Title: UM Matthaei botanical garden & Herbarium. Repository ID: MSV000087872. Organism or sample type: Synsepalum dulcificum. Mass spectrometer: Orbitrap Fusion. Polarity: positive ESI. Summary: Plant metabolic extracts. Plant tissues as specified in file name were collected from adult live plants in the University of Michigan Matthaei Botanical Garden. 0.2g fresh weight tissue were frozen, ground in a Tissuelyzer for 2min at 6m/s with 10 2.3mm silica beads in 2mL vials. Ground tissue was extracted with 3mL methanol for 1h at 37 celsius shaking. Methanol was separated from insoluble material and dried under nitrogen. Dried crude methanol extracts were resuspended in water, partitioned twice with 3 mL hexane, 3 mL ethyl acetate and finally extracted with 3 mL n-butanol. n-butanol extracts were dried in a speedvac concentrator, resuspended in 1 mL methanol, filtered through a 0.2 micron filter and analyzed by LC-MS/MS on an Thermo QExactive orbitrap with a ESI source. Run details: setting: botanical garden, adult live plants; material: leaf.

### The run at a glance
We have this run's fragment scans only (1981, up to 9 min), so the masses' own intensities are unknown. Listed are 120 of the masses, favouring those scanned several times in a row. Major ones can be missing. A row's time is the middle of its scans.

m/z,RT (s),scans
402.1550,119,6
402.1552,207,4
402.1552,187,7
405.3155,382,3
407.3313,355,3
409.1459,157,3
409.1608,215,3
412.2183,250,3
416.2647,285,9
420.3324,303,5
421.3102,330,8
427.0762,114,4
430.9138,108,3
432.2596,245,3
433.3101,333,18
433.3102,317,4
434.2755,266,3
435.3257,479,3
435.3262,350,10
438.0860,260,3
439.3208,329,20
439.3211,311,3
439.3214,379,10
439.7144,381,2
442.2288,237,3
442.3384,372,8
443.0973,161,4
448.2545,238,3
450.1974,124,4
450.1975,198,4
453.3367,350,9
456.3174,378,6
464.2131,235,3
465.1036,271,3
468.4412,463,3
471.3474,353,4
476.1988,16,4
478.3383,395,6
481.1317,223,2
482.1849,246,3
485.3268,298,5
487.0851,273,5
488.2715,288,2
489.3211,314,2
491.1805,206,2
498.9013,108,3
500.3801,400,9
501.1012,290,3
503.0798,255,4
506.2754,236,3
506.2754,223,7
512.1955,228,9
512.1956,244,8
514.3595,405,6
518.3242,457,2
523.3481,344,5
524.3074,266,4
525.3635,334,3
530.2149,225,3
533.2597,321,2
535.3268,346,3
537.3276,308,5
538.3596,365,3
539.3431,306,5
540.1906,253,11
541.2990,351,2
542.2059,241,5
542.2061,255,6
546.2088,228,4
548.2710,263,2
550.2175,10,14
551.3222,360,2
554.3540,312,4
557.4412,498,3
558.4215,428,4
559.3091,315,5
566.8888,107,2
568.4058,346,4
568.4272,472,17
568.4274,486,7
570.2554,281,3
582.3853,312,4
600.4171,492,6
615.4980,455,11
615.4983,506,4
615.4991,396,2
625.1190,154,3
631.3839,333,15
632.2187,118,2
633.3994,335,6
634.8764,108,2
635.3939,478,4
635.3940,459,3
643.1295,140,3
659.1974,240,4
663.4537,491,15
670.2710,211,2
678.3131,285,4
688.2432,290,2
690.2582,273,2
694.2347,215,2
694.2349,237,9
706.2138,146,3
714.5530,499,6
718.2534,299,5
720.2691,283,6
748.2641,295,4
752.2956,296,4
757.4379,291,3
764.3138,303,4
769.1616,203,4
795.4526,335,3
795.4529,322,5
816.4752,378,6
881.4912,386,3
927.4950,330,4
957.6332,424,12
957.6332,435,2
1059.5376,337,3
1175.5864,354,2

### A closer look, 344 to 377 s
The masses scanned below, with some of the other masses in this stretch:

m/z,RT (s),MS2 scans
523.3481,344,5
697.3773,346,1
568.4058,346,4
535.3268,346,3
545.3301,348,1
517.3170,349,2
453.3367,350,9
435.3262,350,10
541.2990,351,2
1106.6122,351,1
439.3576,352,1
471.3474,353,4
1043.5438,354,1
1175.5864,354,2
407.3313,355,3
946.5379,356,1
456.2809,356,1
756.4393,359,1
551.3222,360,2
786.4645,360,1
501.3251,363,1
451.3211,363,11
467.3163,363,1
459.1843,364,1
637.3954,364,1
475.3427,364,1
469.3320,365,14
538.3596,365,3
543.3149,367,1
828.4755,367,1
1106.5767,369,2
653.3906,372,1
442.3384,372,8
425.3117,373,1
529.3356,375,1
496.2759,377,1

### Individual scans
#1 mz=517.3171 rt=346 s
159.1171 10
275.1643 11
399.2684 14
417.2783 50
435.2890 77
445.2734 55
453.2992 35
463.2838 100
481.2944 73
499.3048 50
Composition C30H45O7+; not identified further. Estimated probability 1.00.
Peak formulas, by exact mass: 159.1171 C12H15+ | 275.1643 C17H23O3+ | 399.2684 C29H35O+ | 417.2783 C29H37O2+ | 435.2890 C29H39O3+ | 445.2734 C30H37O3+ | 453.2992 C29H41O4+ loss of CH2O2 + H2O | 463.2838 C30H39O4+ loss of 3 H2O | 481.2944 C30H41O5+ loss of 2 H2O | 499.3048 C30H43O6+ loss of H2O

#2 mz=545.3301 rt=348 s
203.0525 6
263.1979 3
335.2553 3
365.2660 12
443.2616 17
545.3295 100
Losses from the precursor: C6H12O6 to 365.2660. Candidate ion formulas, none certain: C26H50NaO10+ 0.56. If right, neutral C26H50O10, [M+Na]+. If C26H50NaO10+: peaks explained: 443.2616 C21H40NaO8+, 365.2660 C20H38NaO4+, 335.2553 C19H36NaO3+, 263.1979 C15H28NaO2+, 203.0525 C6H12NaO6+.

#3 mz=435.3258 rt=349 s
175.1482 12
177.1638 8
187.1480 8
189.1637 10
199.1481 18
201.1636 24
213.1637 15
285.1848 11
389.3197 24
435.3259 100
Composition C30H43O2+; not identified further. Estimated probability 1.00. Likely class: Prenol lipids. May be an in-source fragment.
Peak formulas, by exact mass: 175.1482 C13H19+ | 177.1638 C13H21+ | 187.1480 C14H19+ | 189.1637 C14H21+ | 199.1481 C15H19+ | 201.1636 C15H21+ | 213.1637 C16H21+ | 285.1848 C19H25O2+ | 389.3197 C29H41+ loss of CH2O2 | 435.3259 C30H43O2+ (precursor)

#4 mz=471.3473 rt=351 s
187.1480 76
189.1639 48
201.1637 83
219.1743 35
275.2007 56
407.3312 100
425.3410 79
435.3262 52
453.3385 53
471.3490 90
Composition C30H47O4+; not identified further. May be an in-source fragment. Estimated probability 1.00.
Peak formulas, by exact mass: 187.1480 C14H19+ | 189.1639 C14H21+ | 201.1637 C15H21+ | 219.1743 C15H23O+ | 275.2007 C18H27O2+ | 407.3312 C29H43O+ loss of CH2O2 + H2O | 425.3410 C29H45O2+ loss of CH2O2 | 435.3262 C30H43O2+ loss of 2 H2O | 471.3490 C30H47O4+ (precursor)

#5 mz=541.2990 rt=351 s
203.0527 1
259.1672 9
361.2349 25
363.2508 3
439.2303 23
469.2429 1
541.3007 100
Losses from the precursor: C6H12O6 to 361.2349. Candidate ion formulas, none certain: C26H46NaO10+ 0.54. If right, neutral C26H46O10, [M+Na]+. If C26H46NaO10+: fragments: 439.2303 C21H36NaO8+, 363.2508 C20H36NaO4+, 361.2349 C20H34NaO4+, 259.1672 C15H24NaO2+, 203.0527 C6H12NaO6+.

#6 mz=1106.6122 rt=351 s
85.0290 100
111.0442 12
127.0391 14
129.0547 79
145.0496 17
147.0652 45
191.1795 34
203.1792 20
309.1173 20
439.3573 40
[M+NH4]+ of C54H88O22; a weak lead is CC1OC(OC2C(OC3C(OC4CCC5(C)C(CCC6(C)C5CC=C5C7CC(C)(C)CC(O)C7(C)CCC56C)C4(C)C)OC(C(=O)O)C(O)C3O)OC(CO)C(O)C2OC2OC(CO)C(O)C(O)C2O)C(O)C(O)C1O or something close to it. Estimated probability 0.52. Likely class: Prenol lipids.
Peak formulas, by exact mass: 85.0290 C4H5O2+ | 111.0442 C6H7O2+ | 127.0391 C6H7O3+ | 129.0547 C6H9O3+ | 145.0496 C6H9O4+ | 147.0652 C6H11O4+ | 191.1795 C14H23+ | 203.1792 C15H23+ | 309.1173 C12H21O9+ | 439.3573 C30H47O2+

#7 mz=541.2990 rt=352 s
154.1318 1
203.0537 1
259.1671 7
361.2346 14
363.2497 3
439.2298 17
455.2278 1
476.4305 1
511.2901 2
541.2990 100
Losses from the precursor: C6H12O6 to 361.2346. Candidate ion formulas, none certain: C26H46NaO10+ 0.68. If right, neutral C26H46O10, [M+Na]+. If C26H46NaO10+: assigned ions: 511.2901 C25H44NaO9+, 439.2298 C21H36NaO8+, 363.2497 C20H36NaO4+, 361.2346 C20H34NaO4+, 259.1671 C15H24NaO2+, 203.0537 C6H12NaO6+.

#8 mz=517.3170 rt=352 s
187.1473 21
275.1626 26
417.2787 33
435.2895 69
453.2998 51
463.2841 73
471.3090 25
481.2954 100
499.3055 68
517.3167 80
Likely formula C30H44O7 ([M+H]+, ion C30H45O7+). Estimated probability 0.87.
Peak formulas, by exact mass: 417.2787 C29H37O2+ | 435.2895 C29H39O3+ | 453.2998 C29H41O4+ loss of CH2O2 + H2O | 463.2841 C30H39O4+ loss of 3 H2O | 481.2954 C30H41O5+ loss of 2 H2O | 499.3055 C30H43O6+ loss of H2O | 517.3167 C30H45O7+ (precursor)

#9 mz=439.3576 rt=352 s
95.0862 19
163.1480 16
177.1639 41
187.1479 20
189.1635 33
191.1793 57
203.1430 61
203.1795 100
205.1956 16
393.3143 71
Composition C30H47O2+; not identified further. Estimated probability 1.00.
Peak formulas, by exact mass: 95.0862 C7H11+ | 163.1480 C12H19+ | 177.1639 C13H21+ | 187.1479 C14H19+ | 189.1635 C14H21+ | 191.1793 C14H23+ | 203.1430 C14H19O+ | 203.1795 C15H23+ | 205.1956 C15H25+ | 393.3143 C28H41O+ loss of C2H6O

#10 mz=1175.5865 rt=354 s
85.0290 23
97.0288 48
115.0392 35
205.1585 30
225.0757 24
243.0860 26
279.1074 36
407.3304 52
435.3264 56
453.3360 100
[M+H-H2O]+ of C57H92O26; a weak lead is CC1OC(OC2C(OC(=O)C34CCC(C)(C)CC3C3=CCC5C6(C)CC(O)C(OC7OC(CO)C(O)C(O)C7O)C(C)(CO)C6CCC5(C)C3(C)CC4)OCC(O)C2OC2OCC(O)C(O)C2O)C(O)C(O)C1OC1OCC(O)C(O)C1O or something close to it. Estimated probability 0.52.
Peak formulas, by exact mass: 85.0290 C4H5O2+ | 97.0288 C5H5O2+ | 115.0392 C5H7O3+ | 205.1585 C14H21O+ | 225.0757 C11H13O5+ | 243.0860 C11H15O6+ | 279.1074 C11H19O8+ | 407.3304 C29H43O+ | 435.3264 C30H43O2+ | 453.3360 C30H45O3+

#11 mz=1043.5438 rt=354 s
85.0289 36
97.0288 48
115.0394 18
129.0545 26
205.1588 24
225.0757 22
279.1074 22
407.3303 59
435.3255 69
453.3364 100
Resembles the [M+H]+ spectrum of Salzmannianoside b (CC1OC(OC2C(OC3CCC4(C)C(CCC5(C)C4CC=C4C6CC(C)(C)CCC6(C(=O)O)CCC45C)C3(C)CO)OCC(OC3OC(CO)C(O)C(O)C3O)C2O)C(O)C(OC2OCC(O)C(O)C2O)C1O, m/z 1045.5578); the precursor differs by -H2. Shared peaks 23, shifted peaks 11. That gives C52H82O21 ([M+H]+). Treat the relationship as a lead only.
Peak formulas, by exact mass: 85.0289 C4H5O2+ | 97.0288 C5H5O2+ | 115.0394 C5H7O3+ | 129.0545 C6H9O3+ | 205.1588 C14H21O+ | 225.0757 C11H13O5+ | 279.1074 C11H19O8+ | 407.3303 C29H43O+ | 435.3255 C30H43O2+ | 453.3364 C30H45O3+

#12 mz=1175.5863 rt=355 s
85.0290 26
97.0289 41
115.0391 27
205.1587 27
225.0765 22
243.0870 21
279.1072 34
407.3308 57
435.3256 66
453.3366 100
[M+H-H2O]+ of C57H92O26; a weak lead is CC1OC(OC2C(OC(=O)C34CCC(C)(C)CC3C3=CCC5C6(C)CC(O)C(OC7OC(CO)C(O)C(O)C7O)C(C)(CO)C6CCC5(C)C3(C)CC4)OCC(O)C2OC2OCC(O)C(O)C2O)C(O)C(O)C1OC1OCC(O)C(O)C1O or something close to it. Estimated probability 0.52.
Peak formulas, by exact mass: 85.0290 C4H5O2+ | 97.0289 C5H5O2+ | 115.0391 C5H7O3+ | 205.1587 C14H21O+ | 225.0765 C11H13O5+ | 243.0870 C11H15O6+ | 279.1072 C11H19O8+ | 407.3308 C29H43O+ | 435.3256 C30H43O2+ | 453.3366 C30H45O3+

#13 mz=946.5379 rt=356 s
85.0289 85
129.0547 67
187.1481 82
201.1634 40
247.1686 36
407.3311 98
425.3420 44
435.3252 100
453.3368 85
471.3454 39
Likely formula C47H76O18 ([M+NH4]+, ion C47H80NO18+). Estimated probability 0.98. Likely class: Prenol lipids.
Chance of each structure for C47H76O18 [M+NH4]+: CC1OC(OC2C(OC(=O)C34CCC(C)(C)CC3C3=CCC5C6(C)CC(O)C(OC7OC(CO)C(O)C(O)C7O)C(C)(CO)C6CCC5(C)C3(C)CC4)OCC(O)C2O)C(O)C(O)C1O (in silico) 6% | Medicago-saponin P(2), CC1OC(OC2C(OC3CCC4(C)C(CCC5(C)C4CC=C4C6CC(C)(C)CCC6(C(=O)OC6OC(CO)C(O)C(O)C6O)C(O)CC45C)C3(C)CO)OCC(O)C2O)C(O)C(O)C1O 5% | CC1OC(OC2C(OC(=O)C34CCC(C)(C)CC3C3=CCC5C6(C)CC(O)C(OC7OCC(O)C(O)C7O)C(C)(CO)C6CCC5(C)C3(C)CC4)OC(CO)C(O)C2O)C(O)C(O)C1O 5% | CC1OC(OC2C(OC3C(O)CC4(C)C(CCC5(C)C4CC=C4C6CC(C)(C)CCC6(C(=O)OC6OC(CO)C(O)C(O)C6O)CCC45C)C3(C)CO)OCC(O)C2O)C(O)C(O)C1O (in silico) 4% | none of these 80%
Peak formulas, by exact mass: 85.0289 C4H5O2+ | 129.0547 C6H9O3+ | 187.1481 C14H19+ | 201.1634 C15H21+ | 247.1686 C16H23O2+ | 407.3311 C29H43O+ | 425.3420 C29H45O2+ | 435.3252 C30H43O2+ | 453.3368 C30H45O3+

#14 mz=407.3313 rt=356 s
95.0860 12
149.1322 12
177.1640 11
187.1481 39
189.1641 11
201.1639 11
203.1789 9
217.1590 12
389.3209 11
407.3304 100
Composition C29H43O+; not identified further. Estimated probability 0.97.
Peak formulas, by exact mass: 95.0860 C7H11+ | 149.1322 C11H17+ | 177.1640 C13H21+ | 187.1481 C14H19+ | 189.1641 C14H21+ | 201.1639 C15H21+ | 203.1789 C15H23+ | 217.1590 C15H21O+ | 389.3209 C29H41+ loss of H2O | 407.3304 C29H43O+ (precursor)

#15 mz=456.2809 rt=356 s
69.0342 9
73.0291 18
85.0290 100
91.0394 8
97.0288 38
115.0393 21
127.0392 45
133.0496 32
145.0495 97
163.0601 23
[M+NH4]+ of C20H38O10; a weak lead is CCCCCCCCOC1OC(COC2OC(C)C(O)C(O)C2O)C(O)C(O)C1O or something close to it. Estimated probability 0.52. Likely class: Fatty Acyls.
Peak formulas, by exact mass: 69.0342 C4H5O+ | 73.0291 C3H5O2+ | 85.0290 C4H5O2+ | 91.0394 C3H7O3+ | 97.0288 C5H5O2+ | 115.0393 C5H7O3+ | 127.0392 C6H7O3+ | 133.0496 C5H9O4+ | 145.0495 C6H9O4+ | 163.0601 C6H11O5+

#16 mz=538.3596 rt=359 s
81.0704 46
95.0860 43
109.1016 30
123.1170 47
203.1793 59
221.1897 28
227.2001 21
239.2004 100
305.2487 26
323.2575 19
Likely formula C26H48O10 ([M+NH4]+, ion C26H52NO10+). Estimated probability 0.89.
Peak formulas, by exact mass: 81.0704 C6H9+ | 95.0860 C7H11+ | 109.1016 C8H13+ | 123.1170 C9H15+ | 203.1793 C15H23+ | 221.1897 C15H25O+ | 227.2001 C14H27O2+ | 239.2004 C15H27O2+

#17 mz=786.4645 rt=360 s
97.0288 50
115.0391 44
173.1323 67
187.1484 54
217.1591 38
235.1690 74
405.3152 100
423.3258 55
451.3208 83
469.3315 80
Tentative composition C40H68NO14+. Estimated probability 0.66.
Peak formulas, by exact mass: 97.0288 C5H5O2+ | 115.0391 C5H7O3+ | 173.1323 C13H17+ | 187.1484 C14H19+ | 217.1591 C15H21O+ | 235.1690 C15H23O2+ | 405.3152 C29H41O+ | 423.3258 C29H43O2+ | 469.3315 C30H45O4+

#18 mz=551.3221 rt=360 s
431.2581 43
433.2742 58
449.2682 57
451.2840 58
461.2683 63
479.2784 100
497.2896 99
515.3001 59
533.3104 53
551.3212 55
Composition C30H47O9+; not identified further. Estimated probability 0.99.
Peak formulas, by exact mass: 431.2581 C29H35O3+ | 433.2742 C29H37O3+ | 449.2682 C29H37O4+ | 451.2840 C29H39O4+ | 461.2683 C30H37O4+ | 479.2784 C30H39O5+ | 497.2896 C30H41O6+ loss of 3 H2O | 515.3001 C30H43O7+ loss of 2 H2O | 533.3104 C30H45O8+ loss of H2O | 551.3212 C30H47O9+ (precursor)

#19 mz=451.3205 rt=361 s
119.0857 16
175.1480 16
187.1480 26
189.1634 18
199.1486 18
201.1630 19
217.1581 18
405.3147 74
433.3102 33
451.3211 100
Tentative: Dysolenticin B (C30H42O3, [M+H]+), CC(C)=CC1C=C(C2CCC3(C)C4=CCC5C(C)(C)C(=O)CCC5(C)C4CCC23C)C(=O)O1, or a close isomer.
Peak formulas, by exact mass: 119.0857 C9H11+ | 175.1480 C13H19+ | 187.1480 C14H19+ | 189.1634 C14H21+ | 199.1486 C15H19+ | 201.1630 C15H21+ | 217.1581 C15H21O+ | 405.3147 C29H41O+ loss of CH2O2 | 433.3102 C30H41O2+ loss of H2O | 451.3211 C30H43O3+ (precursor)

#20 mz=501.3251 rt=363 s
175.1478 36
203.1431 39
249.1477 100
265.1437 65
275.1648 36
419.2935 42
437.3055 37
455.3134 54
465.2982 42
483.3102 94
Tentative composition C27H49O6S+.

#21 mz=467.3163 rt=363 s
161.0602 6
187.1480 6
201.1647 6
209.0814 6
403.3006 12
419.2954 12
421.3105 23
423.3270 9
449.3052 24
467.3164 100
Composition C30H43O4+; not identified further. Estimated probability 1.00.
Peak formulas, by exact mass: 161.0602 C10H9O2+ | 187.1480 C14H19+ | 201.1647 C15H21+ | 209.0814 C11H13O4+ | 403.3006 C29H39O+ loss of CH2O2 + H2O | 419.2954 C29H39O2+ loss of CH4O2 | 421.3105 C29H41O2+ loss of CH2O2 | 423.3270 C29H43O2+ loss of CO2 | 449.3052 C30H41O3+ loss of H2O | 467.3164 C30H43O4+ (precursor)

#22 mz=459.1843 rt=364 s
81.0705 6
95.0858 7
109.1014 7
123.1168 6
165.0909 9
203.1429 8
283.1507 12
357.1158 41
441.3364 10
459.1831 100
Likely formula C19H32O11 ([M+Na]+, ion C19H32NaO11+). This scan alone may not settle the call. Estimated probability 0.89.
Peak formulas, by exact mass: 81.0705 C6H9+ | 95.0858 C7H11+ | 109.1014 C8H13+ | 123.1168 C9H15+ | 165.0909 C10H13O2+ | 203.1429 C14H19O+ | 357.1158 C14H22NaO9+ | 459.1831 C19H32NaO11+ (precursor)

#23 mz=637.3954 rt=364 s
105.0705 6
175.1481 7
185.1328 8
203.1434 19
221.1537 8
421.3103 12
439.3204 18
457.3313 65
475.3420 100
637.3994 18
Likely formula C35H56O10 ([M+H]+, ion C35H57O10+). Estimated probability 0.80.
Chance of each structure for C35H56O10 [M+H]+: CC1(C)CCC2C(=O)CC3(C)C(=CCC4C5(C)CC(O)C(OC6OC(CO)C(O)C(O)C6O)C(CO)(CO)C5CCC43C)C2C1 14% | none of these 86%
Peak formulas, by exact mass: 105.0705 C8H9+ | 175.1481 C13H19+ | 185.1328 C14H17+ | 203.1434 C14H19O+ | 221.1537 C14H21O2+ | 439.3204 C29H43O3+ | 457.3313 C29H45O4+ | 475.3420 C29H47O5+ | 637.3994 C35H57O10+ (precursor)

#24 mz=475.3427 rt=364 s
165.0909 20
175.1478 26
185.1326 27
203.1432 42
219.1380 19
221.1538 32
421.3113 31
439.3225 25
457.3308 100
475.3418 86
Composition C29H47O5+; not identified further. Estimated probability 0.94.
Peak formulas, by exact mass: 165.0909 C10H13O2+ | 175.1478 C13H19+ | 185.1326 C14H17+ | 203.1432 C14H19O+ | 219.1380 C14H19O2+ | 221.1538 C14H21O2+ | 421.3113 C29H41O2+ loss of 3 H2O | 439.3225 C29H43O3+ loss of 2 H2O | 457.3308 C29H45O4+ loss of H2O | 475.3418 C29H47O5+ (precursor)

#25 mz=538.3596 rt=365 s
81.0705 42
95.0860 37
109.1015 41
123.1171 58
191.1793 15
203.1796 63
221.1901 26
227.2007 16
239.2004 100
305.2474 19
Likely formula C26H48O10 ([M+NH4]+, ion C26H52NO10+). Estimated probability 0.89.
Peak formulas, by exact mass: 81.0705 C6H9+ | 95.0860 C7H11+ | 109.1015 C8H13+ | 123.1171 C9H15+ | 191.1793 C14H23+ | 203.1796 C15H23+ | 221.1901 C15H25O+ | 227.2007 C14H27O2+ | 239.2004 C15H27O2+

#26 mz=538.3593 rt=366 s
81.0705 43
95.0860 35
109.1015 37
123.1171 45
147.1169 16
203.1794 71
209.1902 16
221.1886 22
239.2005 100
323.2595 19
Likely formula C26H48O10 ([M+NH4]+, ion C26H52NO10+). Estimated probability 0.89.
Peak formulas, by exact mass: 81.0705 C6H9+ | 95.0860 C7H11+ | 109.1015 C8H13+ | 123.1171 C9H15+ | 147.1169 C11H15+ | 203.1794 C15H23+ | 209.1902 C14H25O+ | 239.2005 C15H27O2+

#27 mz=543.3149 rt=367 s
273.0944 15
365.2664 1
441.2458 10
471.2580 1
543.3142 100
Elutes with scan 16, and together they fit one molecule, C26H48O10, as [M+NH4]+ there and [M+Na]+ here. The ion is then C26H48NaO10+.
Peak formulas, by exact mass: 273.0944 C10H18NaO7+ | 365.2664 C20H38NaO4+ | 441.2458 C21H38NaO8+ | 543.3142 C26H48NaO10+ (precursor)

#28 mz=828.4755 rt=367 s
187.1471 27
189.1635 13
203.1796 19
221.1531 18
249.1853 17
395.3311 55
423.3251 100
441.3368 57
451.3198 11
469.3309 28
[M+NH4]+ of C42H66O15; a weak lead is Dianoside A, CC1(C)CCC2(C(=O)OC3OC(CO)C(O)C(O)C3O)CCC3(C)C(=CCC4C5(C)CCC(OC6OC(CO)C(O)C(O)C6O)C(C)(C(=O)O)C5CCC43C)C2C1 or something close to it. Estimated probability 0.52.
Peak formulas, by exact mass: 189.1635 C14H21+ | 203.1796 C15H23+ | 221.1531 C14H21O2+ | 249.1853 C16H25O2+ | 395.3311 C28H43O+ | 423.3251 C29H43O2+ | 441.3368 C29H45O3+ | 451.3198 C30H43O3+ | 469.3309 C30H45O4+

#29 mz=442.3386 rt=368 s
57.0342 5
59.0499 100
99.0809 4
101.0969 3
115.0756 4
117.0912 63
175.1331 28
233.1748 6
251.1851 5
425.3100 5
Likely PPG (7), CC(O)COC(C)COC(C)COC(C)COC(C)COC(C)COC(C)CO (C21H44O8, [M+NH4]+). Estimated probability 0.86.
Chance of each structure for C21H44O8 [M+NH4]+: PPG (7), CC(O)COC(C)COC(C)COC(C)COC(C)COC(C)COC(C)CO 86% | CC(O)COCC(C)OCC(C)OCC(C)OCC(C)OCC(C)OCC(C)O 3% | none of these 11%
Peak formulas, by exact mass: 57.0342 C3H5O+ | 59.0499 C3H7O+ | 115.0756 C6H11O2+ | 117.0912 C6H13O2+ | 175.1331 C9H19O3+ | 233.1748 C12H25O4+ | 251.1851 C12H27O5+ | 425.3100 C21H45O8+ loss of NH3

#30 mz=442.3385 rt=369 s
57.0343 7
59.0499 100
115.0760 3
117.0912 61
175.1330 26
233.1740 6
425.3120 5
Likely PPG (7), CC(O)COC(C)COC(C)COC(C)COC(C)COC(C)COC(C)CO (C21H44O8, [M+NH4]+). Estimated probability 0.86.
Chance of each structure for C21H44O8 [M+NH4]+: PPG (7), CC(O)COC(C)COC(C)COC(C)COC(C)COC(C)COC(C)CO 86% | CC(O)COCC(C)OCC(C)OCC(C)OCC(C)OCC(C)OCC(C)O 3% | none of these 11%
Peak formulas, by exact mass: 57.0343 C3H5O+ | 59.0499 C3H7O+ | 117.0912 C6H13O2+ | 175.1330 C9H19O3+ | 425.3120 C21H45O8+ loss of NH3

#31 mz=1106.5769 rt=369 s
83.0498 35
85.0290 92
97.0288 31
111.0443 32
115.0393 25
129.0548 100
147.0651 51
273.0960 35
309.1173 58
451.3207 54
Likely formula C53H84O23 ([M+NH4]+, ion C53H88NO23+). Estimated probability 0.90.
Chance of each structure for C53H84O23 [M+NH4]+: CC1OC(OC2C(OC3COC(OC4CCC5(C)C(CCC6(C)C5CC=C5C7CC8(C)CC(OC8=O)C7(CO)C(O)CC56C)C4(C)C)C(OC4OC(CO)C(O)C(O)C4O)C3O)OC(CO)C(O)C2O)C(O)C(O)C1O 7% | CC1OC(OC2C(CO)OC(OCC3OC(OC(=O)C4CC(C)(C(=O)O)CC5C6=CCC7C8(C)CCC(OC9OCC(O)C(O)C9O)C(C)(C)C8CCC7(C)C6(C)CCC45)C(O)C(O)C3O)C(O)C2O)C(O)C(O)C1O 3% | none of these 90%
Peak formulas, by exact mass: 83.0498 C5H7O+ | 85.0290 C4H5O2+ | 97.0288 C5H5O2+ | 111.0443 C6H7O2+ | 115.0393 C5H7O3+ | 129.0548 C6H9O3+ | 147.0651 C6H11O4+ | 309.1173 C12H21O9+ | 451.3207 C30H43O3+

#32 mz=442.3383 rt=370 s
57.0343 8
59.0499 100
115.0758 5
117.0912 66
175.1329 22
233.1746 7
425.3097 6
Likely PPG (7), CC(O)COC(C)COC(C)COC(C)COC(C)COC(C)COC(C)CO (C21H44O8, [M+NH4]+). Estimated probability 0.86.
Chance of each structure for C21H44O8 [M+NH4]+: PPG (7), CC(O)COC(C)COC(C)COC(C)COC(C)COC(C)COC(C)CO 86% | CC(O)COCC(C)OCC(C)OCC(C)OCC(C)OCC(C)OCC(C)O 3% | none of these 11%
Peak formulas, by exact mass: 57.0343 C3H5O+ | 59.0499 C3H7O+ | 115.0758 C6H11O2+ | 117.0912 C6H13O2+ | 175.1329 C9H19O3+ | 233.1746 C12H25O4+

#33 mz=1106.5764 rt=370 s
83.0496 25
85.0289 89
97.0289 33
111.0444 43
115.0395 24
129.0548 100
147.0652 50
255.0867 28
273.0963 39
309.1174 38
Likely formula C53H84O23 ([M+NH4]+, ion C53H88NO23+). Estimated probability 0.90.
Chance of each structure for C53H84O23 [M+NH4]+: CC1OC(OC2C(OC3COC(OC4CCC5(C)C(CCC6(C)C5CC=C5C7CC8(C)CC(OC8=O)C7(CO)C(O)CC56C)C4(C)C)C(OC4OC(CO)C(O)C(O)C4O)C3O)OC(CO)C(O)C2O)C(O)C(O)C1O 7% | CC1OC(OC2C(CO)OC(OCC3OC(OC(=O)C4CC(C)(C(=O)O)CC5C6=CCC7C8(C)CCC(OC9OCC(O)C(O)C9O)C(C)(C)C8CCC7(C)C6(C)CCC45)C(O)C(O)C3O)C(O)C2O)C(O)C(O)C1O 3% | none of these 90%
Peak formulas, by exact mass: 83.0496 C5H7O+ | 85.0289 C4H5O2+ | 97.0289 C5H5O2+ | 111.0444 C6H7O2+ | 115.0395 C5H7O3+ | 129.0548 C6H9O3+ | 147.0652 C6H11O4+ | 255.0867 C12H15O6+ | 273.0963 C12H17O7+ | 309.1174 C12H21O9+

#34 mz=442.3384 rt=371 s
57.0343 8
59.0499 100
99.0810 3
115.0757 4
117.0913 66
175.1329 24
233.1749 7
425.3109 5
Likely PPG (7), CC(O)COC(C)COC(C)COC(C)COC(C)COC(C)COC(C)CO (C21H44O8, [M+NH4]+). Estimated probability 0.86.
Chance of each structure for C21H44O8 [M+NH4]+: PPG (7), CC(O)COC(C)COC(C)COC(C)COC(C)COC(C)COC(C)CO 86% | CC(O)COCC(C)OCC(C)OCC(C)OCC(C)OCC(C)OCC(C)O 3% | none of these 11%
Peak formulas, by exact mass: 57.0343 C3H5O+ | 59.0499 C3H7O+ | 117.0913 C6H13O2+ | 175.1329 C9H19O3+ | 233.1749 C12H25O4+ | 425.3109 C21H45O8+ loss of NH3

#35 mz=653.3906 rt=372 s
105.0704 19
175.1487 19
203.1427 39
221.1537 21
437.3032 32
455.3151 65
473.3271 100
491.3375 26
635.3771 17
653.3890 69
Likely formula C35H56O11 ([M+H]+, ion C35H57O11+). Estimated probability 0.82.
Peak formulas, by exact mass: 105.0704 C8H9+ | 175.1487 C13H19+ | 203.1427 C14H19O+ | 221.1537 C14H21O2+ | 455.3151 C29H43O4+ | 473.3271 C29H45O5+ | 491.3375 C29H47O6+ | 653.3890 C35H57O11+ (precursor)

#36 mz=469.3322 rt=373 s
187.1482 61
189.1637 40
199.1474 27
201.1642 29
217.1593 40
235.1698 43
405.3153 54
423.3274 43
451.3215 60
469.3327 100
Composition C30H45O4+; not identified further. Estimated probability 1.00.
Peak formulas, by exact mass: 187.1482 C14H19+ | 189.1637 C14H21+ | 199.1474 C15H19+ | 201.1642 C15H21+ | 217.1593 C15H21O+ | 235.1698 C15H23O2+ | 405.3153 C29H41O+ loss of CH2O2 + H2O | 423.3274 C29H43O2+ loss of CH2O2 | 451.3215 C30H43O3+ loss of H2O | 469.3327 C30H45O4+ (precursor)

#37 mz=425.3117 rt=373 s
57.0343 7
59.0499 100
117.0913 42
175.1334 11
Elutes with scan 29, and together they fit one molecule, C21H44O8, as [M+NH4]+ there and [M+H]+ here. Neutral formula C21H44O8 ([M+H]+); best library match PPG (7), SMILES CC(O)COC(C)COC(C)COC(C)COC(C)COC(C)COC(C)CO.
Peak formulas, by exact mass: 57.0343 C3H5O+ | 59.0499 C3H7O+ | 117.0913 C6H13O2+ | 175.1334 C9H19O3+

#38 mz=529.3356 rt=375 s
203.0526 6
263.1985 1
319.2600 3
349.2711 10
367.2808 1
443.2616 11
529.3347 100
Tentative composition C26H50NaO9+. Estimated probability 0.81.
Peak formulas, by exact mass: 203.0526 C6H12NaO6+ | 263.1985 C15H28NaO2+ | 319.2600 C19H36NaO2+ | 349.2711 C20H38NaO3+ | 443.2616 C21H40NaO8+ loss of C5H10O | 529.3347 C26H50NaO9+ (precursor)

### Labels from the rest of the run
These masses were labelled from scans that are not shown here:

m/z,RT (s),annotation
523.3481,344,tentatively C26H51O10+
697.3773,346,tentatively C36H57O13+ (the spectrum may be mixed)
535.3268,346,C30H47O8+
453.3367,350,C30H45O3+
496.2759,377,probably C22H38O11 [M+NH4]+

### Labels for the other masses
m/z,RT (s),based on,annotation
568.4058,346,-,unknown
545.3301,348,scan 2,unknown
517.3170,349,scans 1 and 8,probably C30H44O7 [M+H]+
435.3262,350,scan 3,C30H43O2+
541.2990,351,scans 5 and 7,unknown
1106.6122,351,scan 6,"tentatively CC1OC(OC2C(OC3C(OC4CCC5(C)C(CCC6(C)C5CC=C5C7CC(C)(C)CC(O)C7(C)CCC56C)C4(C)C)OC(C(=O)O)C(O)C3O)OC(CO)C(O)C2OC2OC(CO)C(O)C(O)C2O)C(O)C(O)C1O or an isomer, C54H88O22 [M+NH4]+"
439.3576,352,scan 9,C30H47O2+
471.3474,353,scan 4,C30H47O4+
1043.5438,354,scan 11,probably C52H82O21 [M+H]+
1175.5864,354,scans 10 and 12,"tentatively CC1OC(OC2C(OC(=O)C34CCC(C)(C)CC3C3=CCC5C6(C)CC(O)C(OC7OC(CO)C(O)C(O)C7O)C(C)(CO)C6CCC5(C)C3(C)CC4)OCC(O)C2OC2OCC(O)C(O)C2O)C(O)C(O)C1OC1OCC(O)C(O)C1O or an isomer, C57H92O26 [M+H-H2O]+"
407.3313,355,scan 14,C29H43O+
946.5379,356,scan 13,probably C47H76O18 [M+NH4]+
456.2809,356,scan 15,"tentatively CCCCCCCCOC1OC(COC2OC(C)C(O)C(O)C2O)C(O)C(O)C1O or an isomer, C20H38O10 [M+NH4]+"
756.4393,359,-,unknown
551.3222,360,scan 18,C30H47O9+
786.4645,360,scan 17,tentatively C40H68NO14+
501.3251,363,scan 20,tentatively C27H49O6S+
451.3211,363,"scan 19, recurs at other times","tentatively Dysolenticin B or an isomer, C30H42O3 [M+H]+ (perhaps background, or a peak's tail)"
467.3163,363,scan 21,C30H43O4+
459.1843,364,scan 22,probably C19H32O11 [M+Na]+
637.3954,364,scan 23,probably C35H56O10 [M+H]+
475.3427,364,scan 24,C29H47O5+
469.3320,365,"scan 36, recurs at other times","C30H45O4+ (perhaps background, or a peak's tail)"
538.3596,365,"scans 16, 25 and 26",probably C26H48O10 [M+NH4]+
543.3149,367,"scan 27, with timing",probably [M+Na]+ of the molecule that gives 538.3596 (C26H48O10)
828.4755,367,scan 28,"tentatively Dianoside A or an isomer, C42H66O15 [M+NH4]+"
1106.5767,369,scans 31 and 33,probably C53H84O23 [M+NH4]+
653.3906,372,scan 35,probably C35H56O11 [M+H]+
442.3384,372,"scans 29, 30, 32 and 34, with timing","probably [M+NH4]+ of the molecule that gives 425.3117 (putatively PPG (7)), usually a lab contaminant"
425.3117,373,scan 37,"putatively PPG (7), C21H44O8 [M+H]+, usually a lab contaminant"
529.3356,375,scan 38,tentatively C26H50NaO9+

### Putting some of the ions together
- At 365 s, 2 masses probably come from one molecule, C26H48O10: 538.3596 [M+NH4]+ and 543.3149 [M+Na]+.
- At 373 s, 2 masses probably come from one molecule, putatively PPG (7) (C21H44O8), usually a lab contaminant: 425.3117 [M+H]+ and 442.3384 [M+NH4]+.